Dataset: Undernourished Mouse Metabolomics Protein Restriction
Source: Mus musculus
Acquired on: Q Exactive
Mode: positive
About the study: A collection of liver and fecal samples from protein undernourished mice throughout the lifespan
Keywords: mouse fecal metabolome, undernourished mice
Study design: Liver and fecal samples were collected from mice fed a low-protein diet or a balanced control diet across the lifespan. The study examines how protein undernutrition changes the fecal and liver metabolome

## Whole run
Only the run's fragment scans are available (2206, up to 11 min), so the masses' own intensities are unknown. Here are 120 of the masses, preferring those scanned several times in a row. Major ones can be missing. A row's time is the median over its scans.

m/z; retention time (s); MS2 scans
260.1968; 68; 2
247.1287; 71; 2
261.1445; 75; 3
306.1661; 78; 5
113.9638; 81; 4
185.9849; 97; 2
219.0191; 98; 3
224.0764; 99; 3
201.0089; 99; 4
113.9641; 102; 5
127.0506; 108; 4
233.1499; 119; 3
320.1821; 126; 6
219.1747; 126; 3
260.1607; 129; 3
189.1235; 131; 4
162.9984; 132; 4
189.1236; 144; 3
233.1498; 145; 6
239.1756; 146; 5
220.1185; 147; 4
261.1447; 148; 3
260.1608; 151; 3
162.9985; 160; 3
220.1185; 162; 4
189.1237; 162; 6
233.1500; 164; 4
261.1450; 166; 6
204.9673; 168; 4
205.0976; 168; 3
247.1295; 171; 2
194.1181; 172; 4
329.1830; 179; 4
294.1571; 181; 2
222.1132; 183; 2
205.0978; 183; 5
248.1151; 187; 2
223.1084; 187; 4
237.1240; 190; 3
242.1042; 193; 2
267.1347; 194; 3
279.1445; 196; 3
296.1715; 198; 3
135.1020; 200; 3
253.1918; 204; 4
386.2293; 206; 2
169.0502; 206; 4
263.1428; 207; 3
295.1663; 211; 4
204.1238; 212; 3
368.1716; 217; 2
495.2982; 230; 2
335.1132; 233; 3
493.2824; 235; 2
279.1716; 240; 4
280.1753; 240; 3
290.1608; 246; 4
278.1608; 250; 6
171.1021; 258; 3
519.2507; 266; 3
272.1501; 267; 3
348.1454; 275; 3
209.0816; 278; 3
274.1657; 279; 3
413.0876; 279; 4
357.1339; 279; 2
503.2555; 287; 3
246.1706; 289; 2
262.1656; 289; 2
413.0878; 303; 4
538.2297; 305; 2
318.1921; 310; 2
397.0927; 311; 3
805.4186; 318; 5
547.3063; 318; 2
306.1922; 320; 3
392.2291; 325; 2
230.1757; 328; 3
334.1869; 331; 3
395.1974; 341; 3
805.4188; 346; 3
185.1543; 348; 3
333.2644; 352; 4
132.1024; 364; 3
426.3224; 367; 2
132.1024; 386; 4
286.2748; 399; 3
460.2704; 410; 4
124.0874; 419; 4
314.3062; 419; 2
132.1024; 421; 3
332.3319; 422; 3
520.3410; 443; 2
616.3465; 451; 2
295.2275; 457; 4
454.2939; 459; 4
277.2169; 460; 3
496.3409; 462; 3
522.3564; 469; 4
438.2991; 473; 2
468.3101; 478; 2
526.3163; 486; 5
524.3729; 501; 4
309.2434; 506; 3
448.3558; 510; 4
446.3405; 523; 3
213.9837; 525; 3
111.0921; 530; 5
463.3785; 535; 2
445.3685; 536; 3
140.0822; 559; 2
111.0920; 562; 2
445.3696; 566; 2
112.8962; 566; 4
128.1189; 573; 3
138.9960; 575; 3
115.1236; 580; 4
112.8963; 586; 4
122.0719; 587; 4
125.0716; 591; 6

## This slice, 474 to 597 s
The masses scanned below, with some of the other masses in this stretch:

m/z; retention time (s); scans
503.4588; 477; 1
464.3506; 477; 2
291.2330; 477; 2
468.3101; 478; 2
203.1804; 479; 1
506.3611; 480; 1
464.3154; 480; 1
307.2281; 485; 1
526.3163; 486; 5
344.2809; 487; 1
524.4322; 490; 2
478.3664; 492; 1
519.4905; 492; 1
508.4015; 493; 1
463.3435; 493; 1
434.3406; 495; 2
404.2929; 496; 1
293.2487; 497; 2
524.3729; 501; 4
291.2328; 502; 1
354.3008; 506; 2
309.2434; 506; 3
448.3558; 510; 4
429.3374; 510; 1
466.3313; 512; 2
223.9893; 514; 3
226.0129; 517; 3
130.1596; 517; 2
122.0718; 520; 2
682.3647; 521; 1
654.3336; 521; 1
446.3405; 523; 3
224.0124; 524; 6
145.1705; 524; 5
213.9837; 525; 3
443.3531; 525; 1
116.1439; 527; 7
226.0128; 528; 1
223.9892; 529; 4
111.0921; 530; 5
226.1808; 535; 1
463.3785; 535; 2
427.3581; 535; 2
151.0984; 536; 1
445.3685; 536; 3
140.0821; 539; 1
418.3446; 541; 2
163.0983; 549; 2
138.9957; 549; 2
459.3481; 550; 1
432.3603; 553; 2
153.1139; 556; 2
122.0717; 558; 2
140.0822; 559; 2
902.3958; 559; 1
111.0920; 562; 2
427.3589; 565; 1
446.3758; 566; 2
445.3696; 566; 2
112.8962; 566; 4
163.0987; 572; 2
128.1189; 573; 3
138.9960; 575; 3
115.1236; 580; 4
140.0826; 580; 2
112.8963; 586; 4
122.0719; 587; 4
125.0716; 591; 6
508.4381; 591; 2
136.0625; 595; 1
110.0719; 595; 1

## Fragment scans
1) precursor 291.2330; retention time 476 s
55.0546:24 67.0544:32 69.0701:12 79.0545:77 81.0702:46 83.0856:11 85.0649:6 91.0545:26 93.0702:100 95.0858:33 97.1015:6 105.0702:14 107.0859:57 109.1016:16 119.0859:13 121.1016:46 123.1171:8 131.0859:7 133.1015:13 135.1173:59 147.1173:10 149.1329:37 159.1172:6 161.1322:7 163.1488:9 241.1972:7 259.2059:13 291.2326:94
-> Composition C19H31O2+; not identified further. Confidence 1.00.
Peak formulas, by exact mass:
- 55.0546: C4H7+
- 67.0544: C5H7+
- 69.0701: C5H9+
- 79.0545: C6H7+
- 81.0702: C6H9+
- 83.0856: C6H11+
- 85.0649: C5H9O+
- 91.0545: C7H7+
- 93.0702: C7H9+
- 95.0858: C7H11+
- 97.1015: C7H13+
- 105.0702: C8H9+
- 107.0859: C8H11+
- 109.1016: C8H13+
- 119.0859: C9H11+
- 121.1016: C9H13+
- 123.1171: C9H15+
- 131.0859: C10H11+
- 133.1015: C10H13+
- 135.1173: C10H15+
- 147.1173: C11H15+
- 149.1329: C11H17+
- 159.1172: C12H15+
- 161.1322: C12H17+
- 163.1488: C12H19+
- 259.2059: C18H27O+ (loss of CH4O)
- 291.2326: C19H31O2+ precursor

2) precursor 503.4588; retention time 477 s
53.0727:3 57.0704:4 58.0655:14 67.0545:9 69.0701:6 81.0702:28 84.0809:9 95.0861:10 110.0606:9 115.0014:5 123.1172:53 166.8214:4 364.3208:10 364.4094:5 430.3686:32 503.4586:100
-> Composition C32H59N2O2+; not identified further. Confidence 0.99.
Peak formulas, by exact mass:
- 57.0704: C4H9+
- 58.0655: C3H8N+
- 67.0545: C5H7+
- 69.0701: C5H9+
- 81.0702: C6H9+
- 84.0809: C5H10N+
- 95.0861: C7H11+
- 110.0606: C6H8NO+
- 123.1172: C9H15+
- 364.3208: C23H42NO2+
- 430.3686: C28H48NO2+ (loss of C4H11N)
- 503.4586: C32H59N2O2+ precursor

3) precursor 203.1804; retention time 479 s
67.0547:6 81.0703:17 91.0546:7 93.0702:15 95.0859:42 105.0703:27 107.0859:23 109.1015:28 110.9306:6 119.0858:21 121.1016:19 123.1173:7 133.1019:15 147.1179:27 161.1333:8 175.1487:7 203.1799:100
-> Composition C15H23+; not identified further. Confidence 1.00.
Peak formulas, by exact mass:
- 67.0547: C5H7+
- 81.0703: C6H9+
- 91.0546: C7H7+
- 93.0702: C7H9+
- 95.0859: C7H11+
- 105.0703: C8H9+ (loss of C7H14)
- 107.0859: C8H11+ (loss of C7H12)
- 109.1015: C8H13+ (loss of C7H10)
- 119.0858: C9H11+ (loss of C6H12)
- 121.1016: C9H13+ (loss of C6H10)
- 123.1173: C9H15+ (loss of C6H8)
- 133.1019: C10H13+ (loss of C5H10)
- 147.1179: C11H15+ (loss of C4H8)
- 161.1333: C12H17+ (loss of C3H6)
- 175.1487: C13H19+ (loss of C2H4)
- 203.1799: C15H23+ precursor

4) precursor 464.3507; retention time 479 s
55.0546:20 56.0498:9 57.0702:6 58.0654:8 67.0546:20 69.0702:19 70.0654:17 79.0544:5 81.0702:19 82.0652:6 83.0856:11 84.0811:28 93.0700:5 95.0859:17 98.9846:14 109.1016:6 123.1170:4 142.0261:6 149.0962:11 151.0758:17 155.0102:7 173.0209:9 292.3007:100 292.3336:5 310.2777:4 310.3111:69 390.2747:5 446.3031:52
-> Composition C24H51NO5P+; not identified further. Another ion of the same compound would help confirm this. Confidence 0.92.
Peak formulas, by exact mass:
- 55.0546: C4H7+
- 56.0498: C3H6N+
- 57.0702: C4H9+
- 58.0654: C3H8N+
- 67.0546: C5H7+
- 69.0702: C5H9+
- 70.0654: C4H8N+
- 79.0544: C6H7+
- 81.0702: C6H9+
- 82.0652: C5H8N+
- 83.0856: C6H11+
- 84.0811: C5H10N+
- 93.0700: C7H9+
- 95.0859: C7H11+
- 98.9846: H4O4P+
- 109.1016: C8H13+
- 123.1170: C9H15+
- 142.0261: C2H9NO4P+
- 149.0962: C10H13O+
- 151.0758: C9H11O2+
- 155.0102: C3H8O5P+
- 292.3007: C20H38N+
- 310.3111: C20H40NO+

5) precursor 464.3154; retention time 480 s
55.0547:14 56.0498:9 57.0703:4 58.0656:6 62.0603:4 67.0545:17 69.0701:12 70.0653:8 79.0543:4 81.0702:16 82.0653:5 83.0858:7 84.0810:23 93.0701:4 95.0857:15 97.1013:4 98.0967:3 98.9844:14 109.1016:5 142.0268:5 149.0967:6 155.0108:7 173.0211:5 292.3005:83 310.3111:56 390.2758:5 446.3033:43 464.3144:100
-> Ion C23H47NO6P+, likely [M+H]+ of C23H46NO6P; structure open. Confidence 0.96.
Peak formulas, by exact mass:
- 55.0547: C4H7+
- 56.0498: C3H6N+
- 57.0703: C4H9+
- 58.0656: C3H8N+
- 62.0603: C2H8NO+
- 67.0545: C5H7+
- 69.0701: C5H9+
- 70.0653: C4H8N+
- 79.0543: C6H7+
- 81.0702: C6H9+
- 82.0653: C5H8N+
- 83.0858: C6H11+
- 84.0810: C5H10N+
- 93.0701: C7H9+
- 95.0857: C7H11+
- 97.1013: C7H13+
- 98.9844: H4O4P+
- 109.1016: C8H13+
- 142.0268: C2H9NO4P+
- 149.0967: C10H13O+
- 155.0108: C3H8O5P+
- 173.0211: C3H10O6P+
- 292.3005: C20H38N+
- 310.3111: C20H40NO+
- 390.2758: C20H41NO4P+ (loss of C3H6O2)
- 446.3033: C23H45NO5P+ (loss of H2O)
- 464.3144: C23H47NO6P+ precursor
Ranked candidates for C23H46NO6P [M+H]+:
- CCCCCC=CCC=CCCCCCCCCNCCOP(=O)(O)OCC(O)CO (in silico): 0.13
- something else: 0.87

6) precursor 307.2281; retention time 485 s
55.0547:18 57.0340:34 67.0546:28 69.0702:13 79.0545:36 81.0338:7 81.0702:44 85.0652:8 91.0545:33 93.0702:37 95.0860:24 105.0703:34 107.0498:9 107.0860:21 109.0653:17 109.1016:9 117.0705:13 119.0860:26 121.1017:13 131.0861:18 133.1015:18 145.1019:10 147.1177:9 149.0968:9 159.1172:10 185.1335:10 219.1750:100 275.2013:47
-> Composition C19H31O3+; not identified further. Confidence 1.00.
Peak formulas, by exact mass:
- 55.0547: C4H7+
- 57.0340: C3H5O+
- 67.0546: C5H7+
- 69.0702: C5H9+
- 79.0545: C6H7+
- 81.0338: C5H5O+
- 81.0702: C6H9+
- 85.0652: C5H9O+
- 91.0545: C7H7+
- 93.0702: C7H9+
- 95.0860: C7H11+
- 105.0703: C8H9+
- 107.0498: C7H7O+
- 107.0860: C8H11+
- 109.0653: C7H9O+
- 109.1016: C8H13+
- 117.0705: C9H9+
- 119.0860: C9H11+
- 121.1017: C9H13+
- 131.0861: C10H11+
- 133.1015: C10H13+
- 145.1019: C11H13+
- 147.1177: C11H15+
- 149.0968: C10H13O+
- 159.1172: C12H15+
- 219.1750: C15H23O+ (loss of C4H8O2)
- 275.2013: C18H27O2+ (loss of CH4O)

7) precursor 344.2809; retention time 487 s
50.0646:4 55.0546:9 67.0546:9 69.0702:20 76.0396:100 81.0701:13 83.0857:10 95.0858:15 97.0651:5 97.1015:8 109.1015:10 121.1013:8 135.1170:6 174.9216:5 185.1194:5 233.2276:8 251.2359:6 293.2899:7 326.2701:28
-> Composition C19H38NO4+; not identified further. Confidence 1.00.
Peak formulas, by exact mass:
- 55.0546: C4H7+
- 67.0546: C5H7+
- 69.0702: C5H9+
- 76.0396: C2H6NO2+
- 81.0701: C6H9+
- 83.0857: C6H11+
- 95.0858: C7H11+
- 97.0651: C6H9O+
- 97.1015: C7H13+
- 109.1015: C8H13+
- 121.1013: C9H13+
- 135.1170: C10H15+
- 233.2276: C17H29+
- 326.2701: C19H36NO3+ (loss of H2O)

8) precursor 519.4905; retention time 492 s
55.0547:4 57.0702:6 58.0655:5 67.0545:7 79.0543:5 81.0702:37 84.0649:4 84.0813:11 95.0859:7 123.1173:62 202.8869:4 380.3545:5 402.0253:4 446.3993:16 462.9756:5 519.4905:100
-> Ion C33H63N2O2+, likely [M+H]+ of C33H62N2O2; structure open. Confidence 0.91.
Peak formulas, by exact mass:
- 55.0547: C4H7+
- 57.0702: C4H9+
- 58.0655: C3H8N+
- 67.0545: C5H7+
- 79.0543: C6H7+
- 81.0702: C6H9+
- 84.0813: C5H10N+
- 95.0859: C7H11+
- 123.1173: C9H15+
- 380.3545: C24H46NO2+
- 446.3993: C29H52NO2+ (loss of C4H11N)
- 519.4905: C33H63N2O2+ precursor
Ranked candidates for C33H62N2O2 [M+H]+:
- CCCCCCCCCCCCCCCCCCCCC1CC(=O)N(C2CC(C)(C)NC(C)(C)C2)C1=O (in silico): 0.19
- CCCCCCCCCCC1(CCCCCCCCCC)CC(=O)N(C2CC(C)(C)NC(C)(C)C2)C1=O: 0.05
- something else: 0.76

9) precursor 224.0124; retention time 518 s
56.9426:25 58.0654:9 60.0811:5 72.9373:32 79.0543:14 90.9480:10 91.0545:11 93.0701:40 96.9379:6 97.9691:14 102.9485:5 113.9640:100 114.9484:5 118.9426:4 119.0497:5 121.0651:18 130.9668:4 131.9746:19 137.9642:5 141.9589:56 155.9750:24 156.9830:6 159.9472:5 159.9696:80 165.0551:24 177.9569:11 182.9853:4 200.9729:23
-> Likely inorganic or metal-containing ion. Confidence 0.80.

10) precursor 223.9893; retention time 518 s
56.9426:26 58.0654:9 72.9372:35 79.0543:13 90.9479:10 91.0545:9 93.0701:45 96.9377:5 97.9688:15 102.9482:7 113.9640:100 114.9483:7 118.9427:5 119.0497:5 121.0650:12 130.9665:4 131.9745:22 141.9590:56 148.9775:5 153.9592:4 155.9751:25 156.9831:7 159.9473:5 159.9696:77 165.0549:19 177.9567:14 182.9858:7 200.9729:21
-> Likely inorganic or metal-containing ion. Confidence 0.80.

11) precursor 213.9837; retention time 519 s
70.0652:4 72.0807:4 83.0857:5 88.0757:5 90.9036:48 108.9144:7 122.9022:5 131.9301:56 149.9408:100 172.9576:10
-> Likely inorganic or metal-containing ion. Confidence 0.80.

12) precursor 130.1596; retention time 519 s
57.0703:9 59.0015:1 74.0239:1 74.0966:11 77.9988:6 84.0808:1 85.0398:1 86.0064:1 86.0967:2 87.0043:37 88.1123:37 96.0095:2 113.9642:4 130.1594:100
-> Composition C8H20N+; not identified further. May be an in-source fragment. Confidence 1.00.
Peak formulas, by exact mass:
- 57.0703: C4H9+ (loss of C4H11N)
- 74.0966: C4H12N+ (loss of C4H8)
- 86.0967: C5H12N+ (loss of C3H8)
- 88.1123: C5H14N+ (loss of C3H6)
- 130.1594: C8H20N+ precursor

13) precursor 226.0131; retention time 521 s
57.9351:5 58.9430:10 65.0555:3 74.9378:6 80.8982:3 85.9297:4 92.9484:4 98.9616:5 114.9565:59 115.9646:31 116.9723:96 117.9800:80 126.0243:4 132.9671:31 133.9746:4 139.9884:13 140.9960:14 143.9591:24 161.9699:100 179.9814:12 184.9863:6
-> Likely inorganic or metal-containing ion. Confidence 0.80.

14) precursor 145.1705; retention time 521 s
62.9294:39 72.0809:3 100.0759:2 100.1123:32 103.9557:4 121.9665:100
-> Ion C8H21N2+, likely [M+H]+ of C8H20N2; structure open. Much of the strong signal is not assigned to this ion.

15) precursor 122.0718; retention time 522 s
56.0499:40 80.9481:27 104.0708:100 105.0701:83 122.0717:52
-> Composition C6H8N3+; not identified further. A better scan would help confirm this.

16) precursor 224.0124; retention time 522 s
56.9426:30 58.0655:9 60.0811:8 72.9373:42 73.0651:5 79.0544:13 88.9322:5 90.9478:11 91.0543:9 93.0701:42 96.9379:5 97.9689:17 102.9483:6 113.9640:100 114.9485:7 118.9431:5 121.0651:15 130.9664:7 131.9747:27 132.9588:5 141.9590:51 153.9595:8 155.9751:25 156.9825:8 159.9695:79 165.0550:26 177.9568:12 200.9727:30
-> Likely inorganic or metal-containing ion. Confidence 0.80.

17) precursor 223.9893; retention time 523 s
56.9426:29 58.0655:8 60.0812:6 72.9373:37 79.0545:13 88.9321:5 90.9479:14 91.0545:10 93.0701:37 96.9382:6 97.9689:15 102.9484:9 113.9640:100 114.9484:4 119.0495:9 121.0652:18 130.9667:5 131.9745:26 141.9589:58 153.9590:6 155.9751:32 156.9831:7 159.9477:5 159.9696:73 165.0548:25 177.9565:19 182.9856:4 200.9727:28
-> Likely inorganic or metal-containing ion. Confidence 0.80.

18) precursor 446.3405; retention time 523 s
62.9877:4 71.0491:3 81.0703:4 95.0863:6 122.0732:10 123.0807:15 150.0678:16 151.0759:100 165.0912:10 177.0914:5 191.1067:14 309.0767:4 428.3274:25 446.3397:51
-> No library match. Candidate ion formulas, none certain: C24H49NO4P+ 0.68; C26H44N3O3+ 0.17. Top candidate: [M+H]+ of C24H48NO4P. If C24H49NO4P+: fragment formulas: 123.0807 C8H11O+, 95.0863 C7H11+.

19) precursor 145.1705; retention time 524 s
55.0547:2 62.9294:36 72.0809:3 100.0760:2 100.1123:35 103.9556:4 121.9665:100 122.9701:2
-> Ion C8H21N2+, likely [M+H]+ of C8H20N2; structure open. Much of the strong signal is not assigned to this ion.

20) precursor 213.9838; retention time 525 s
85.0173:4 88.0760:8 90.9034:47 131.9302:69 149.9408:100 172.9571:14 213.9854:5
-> Likely inorganic or metal-containing ion. Confidence 0.80.

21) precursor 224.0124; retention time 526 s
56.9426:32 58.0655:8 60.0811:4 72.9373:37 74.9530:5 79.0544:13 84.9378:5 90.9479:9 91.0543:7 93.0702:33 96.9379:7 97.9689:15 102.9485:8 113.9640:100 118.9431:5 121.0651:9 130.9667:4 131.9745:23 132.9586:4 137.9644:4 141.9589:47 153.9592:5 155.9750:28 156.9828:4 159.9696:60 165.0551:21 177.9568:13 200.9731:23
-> Likely inorganic or metal-containing ion. Confidence 0.80.

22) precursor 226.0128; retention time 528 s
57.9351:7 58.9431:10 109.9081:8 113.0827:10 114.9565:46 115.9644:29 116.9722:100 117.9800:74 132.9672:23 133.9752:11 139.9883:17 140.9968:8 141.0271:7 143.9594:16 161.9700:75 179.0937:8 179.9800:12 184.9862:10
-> Likely inorganic or metal-containing ion. Confidence 0.80.

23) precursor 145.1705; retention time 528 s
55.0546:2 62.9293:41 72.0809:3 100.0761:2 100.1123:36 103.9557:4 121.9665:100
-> Ion C8H21N2+, likely [M+H]+ of C8H20N2; structure open. Much of the strong signal is not assigned to this ion.

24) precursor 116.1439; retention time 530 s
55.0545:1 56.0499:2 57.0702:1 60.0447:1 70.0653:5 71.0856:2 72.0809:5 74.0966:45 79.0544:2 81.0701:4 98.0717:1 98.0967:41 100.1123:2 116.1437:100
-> Ion C7H18N+, likely [M+H]+ of C7H17N; structure open.

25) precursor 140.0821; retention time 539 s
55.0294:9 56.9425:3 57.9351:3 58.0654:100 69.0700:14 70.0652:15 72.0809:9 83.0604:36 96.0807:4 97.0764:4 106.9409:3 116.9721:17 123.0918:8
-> Ion C6H10N3O+, likely [M+H]+ of C6H9N3O; structure open. Confidence 0.73.
Peak formulas, by exact mass:
- 55.0294: C2H3N2+ (loss of C4H7NO)
- 58.0654: C3H8N+ (loss of C3H2N2O)
- 69.0700: C5H9+ (loss of CHN3O)
- 70.0652: C4H8N+ (loss of C2H2N2O)
- 72.0809: C4H10N+ (loss of C2N2O)
- 83.0604: C4H7N2+ (loss of C2H3NO)

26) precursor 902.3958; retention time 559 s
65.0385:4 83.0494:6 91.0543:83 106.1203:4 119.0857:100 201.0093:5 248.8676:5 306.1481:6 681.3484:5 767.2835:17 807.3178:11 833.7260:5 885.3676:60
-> Likely CC(C)(c1ccccc1)c1ccc(OP2(=O)OCC3(CO2)COP(=O)(Oc2ccc(C(C)(C)c4ccccc4)cc2C(C)(C)c2ccccc2)OC3)c(C(C)(C)c2ccccc2)c1 (C53H58O8P2, [M+NH4]+). Confidence 0.70.
Peak formulas, by exact mass:
- 65.0385: C5H5+
- 83.0494: C5H7O+
- 91.0543: C7H7+
- 119.0857: C9H11+ from *C(C)(C)c1ccccc1
- 885.3676: C53H59O8P2+ (loss of NH3)

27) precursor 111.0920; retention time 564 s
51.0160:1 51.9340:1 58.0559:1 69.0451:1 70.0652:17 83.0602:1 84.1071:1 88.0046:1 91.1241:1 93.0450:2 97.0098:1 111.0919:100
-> Composition C6H11N2+; not identified further. A better scan would help confirm this. Confidence 0.98.
Peak formulas, by exact mass:
- 69.0451: C3H5N2+ (loss of C3H6)
- 70.0652: C4H8N+ (loss of C2H3N)
- 83.0602: C4H7N2+ (loss of C2H4)
- 111.0919: C6H11N2+ precursor

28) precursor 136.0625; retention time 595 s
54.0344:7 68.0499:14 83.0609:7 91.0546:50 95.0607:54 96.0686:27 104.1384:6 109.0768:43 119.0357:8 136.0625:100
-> Composition C5H6N5+; not identified further.

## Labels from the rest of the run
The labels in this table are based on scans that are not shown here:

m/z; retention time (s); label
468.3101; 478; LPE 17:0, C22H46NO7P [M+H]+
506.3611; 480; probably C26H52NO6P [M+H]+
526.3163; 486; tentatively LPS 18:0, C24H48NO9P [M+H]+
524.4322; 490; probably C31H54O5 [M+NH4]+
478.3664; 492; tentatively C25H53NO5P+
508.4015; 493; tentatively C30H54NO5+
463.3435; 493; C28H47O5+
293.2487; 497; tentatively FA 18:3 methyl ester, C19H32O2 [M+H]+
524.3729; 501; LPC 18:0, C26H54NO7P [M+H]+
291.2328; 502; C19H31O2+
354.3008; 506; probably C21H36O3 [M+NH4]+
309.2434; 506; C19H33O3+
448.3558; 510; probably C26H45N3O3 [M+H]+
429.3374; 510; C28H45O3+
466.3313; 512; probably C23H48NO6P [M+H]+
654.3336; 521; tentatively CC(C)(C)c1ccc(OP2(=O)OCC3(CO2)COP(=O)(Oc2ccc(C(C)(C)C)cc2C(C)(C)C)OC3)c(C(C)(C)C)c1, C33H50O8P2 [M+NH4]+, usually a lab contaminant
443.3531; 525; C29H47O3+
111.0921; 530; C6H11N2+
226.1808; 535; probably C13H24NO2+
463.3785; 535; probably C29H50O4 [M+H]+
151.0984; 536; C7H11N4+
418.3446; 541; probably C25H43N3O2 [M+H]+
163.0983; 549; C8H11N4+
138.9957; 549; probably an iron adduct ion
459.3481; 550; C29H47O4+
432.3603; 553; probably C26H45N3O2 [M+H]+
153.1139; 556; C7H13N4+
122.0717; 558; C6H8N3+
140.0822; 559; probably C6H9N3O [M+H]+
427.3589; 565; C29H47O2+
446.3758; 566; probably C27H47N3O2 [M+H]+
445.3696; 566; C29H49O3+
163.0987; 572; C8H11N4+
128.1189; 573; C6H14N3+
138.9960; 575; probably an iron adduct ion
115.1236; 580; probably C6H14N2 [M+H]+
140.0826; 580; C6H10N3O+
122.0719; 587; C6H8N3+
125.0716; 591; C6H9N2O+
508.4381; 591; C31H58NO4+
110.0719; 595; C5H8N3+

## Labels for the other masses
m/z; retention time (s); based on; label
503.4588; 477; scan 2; C32H59N2O2+
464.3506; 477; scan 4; probably C24H51NO5P+
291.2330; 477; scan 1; C19H31O2+
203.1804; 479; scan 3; C15H23+
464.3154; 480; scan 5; probably C23H46NO6P [M+H]+
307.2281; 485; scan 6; C19H31O3+
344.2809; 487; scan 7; C19H38NO4+
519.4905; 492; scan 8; probably C33H62N2O2 [M+H]+
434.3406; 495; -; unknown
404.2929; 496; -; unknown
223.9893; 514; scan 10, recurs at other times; probably an inorganic or metal-containing ion (perhaps background, or a peak's tail)
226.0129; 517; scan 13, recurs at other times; probably an inorganic or metal-containing ion (perhaps background, or a peak's tail)
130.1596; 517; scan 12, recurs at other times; C8H20N+ (perhaps background, or a peak's tail)
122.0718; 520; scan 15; probably C6H8N3+
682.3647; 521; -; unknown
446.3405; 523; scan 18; unknown
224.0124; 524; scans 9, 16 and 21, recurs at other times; probably an inorganic or metal-containing ion (perhaps background, or a peak's tail)
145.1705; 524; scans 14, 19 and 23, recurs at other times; probably C8H20N2 [M+H]+ (the spectrum may be mixed) (perhaps background, or a peak's tail)
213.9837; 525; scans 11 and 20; probably an inorganic or metal-containing ion
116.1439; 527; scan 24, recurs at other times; probably C7H17N [M+H]+ (perhaps background, or a peak's tail)
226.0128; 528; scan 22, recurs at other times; probably an inorganic or metal-containing ion (perhaps background, or a peak's tail)
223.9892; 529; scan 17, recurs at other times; probably an inorganic or metal-containing ion (perhaps background, or a peak's tail)
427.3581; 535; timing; probably [M+H-2H2O]+ of the molecule that gives 463.3785 (C29H50O4)
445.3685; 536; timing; probably [M+H-H2O]+ of the molecule that gives 463.3785 (C29H50O4)
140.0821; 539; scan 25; probably C6H9N3O [M+H]+
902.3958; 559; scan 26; likely CC(C)(c1ccccc1)c1ccc(OP2(=O)OCC3(CO2)COP(=O)(Oc2ccc(C(C)(C)c4ccccc4)cc2C(C)(C)c2ccccc2)OC3)c(C(C)(C)c2ccccc2)c1, C53H58O8P2 [M+NH4]+, usually a lab contaminant
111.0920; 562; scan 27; probably C6H11N2+
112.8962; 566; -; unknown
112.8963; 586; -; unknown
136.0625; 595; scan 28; probably C5H6N5+

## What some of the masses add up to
- At 535 s, 3 masses probably come from one molecule, C29H50O4: 463.3785 [M+H]+, 445.3685 [M+H-H2O]+ and 427.3581 [M+H-2H2O]+.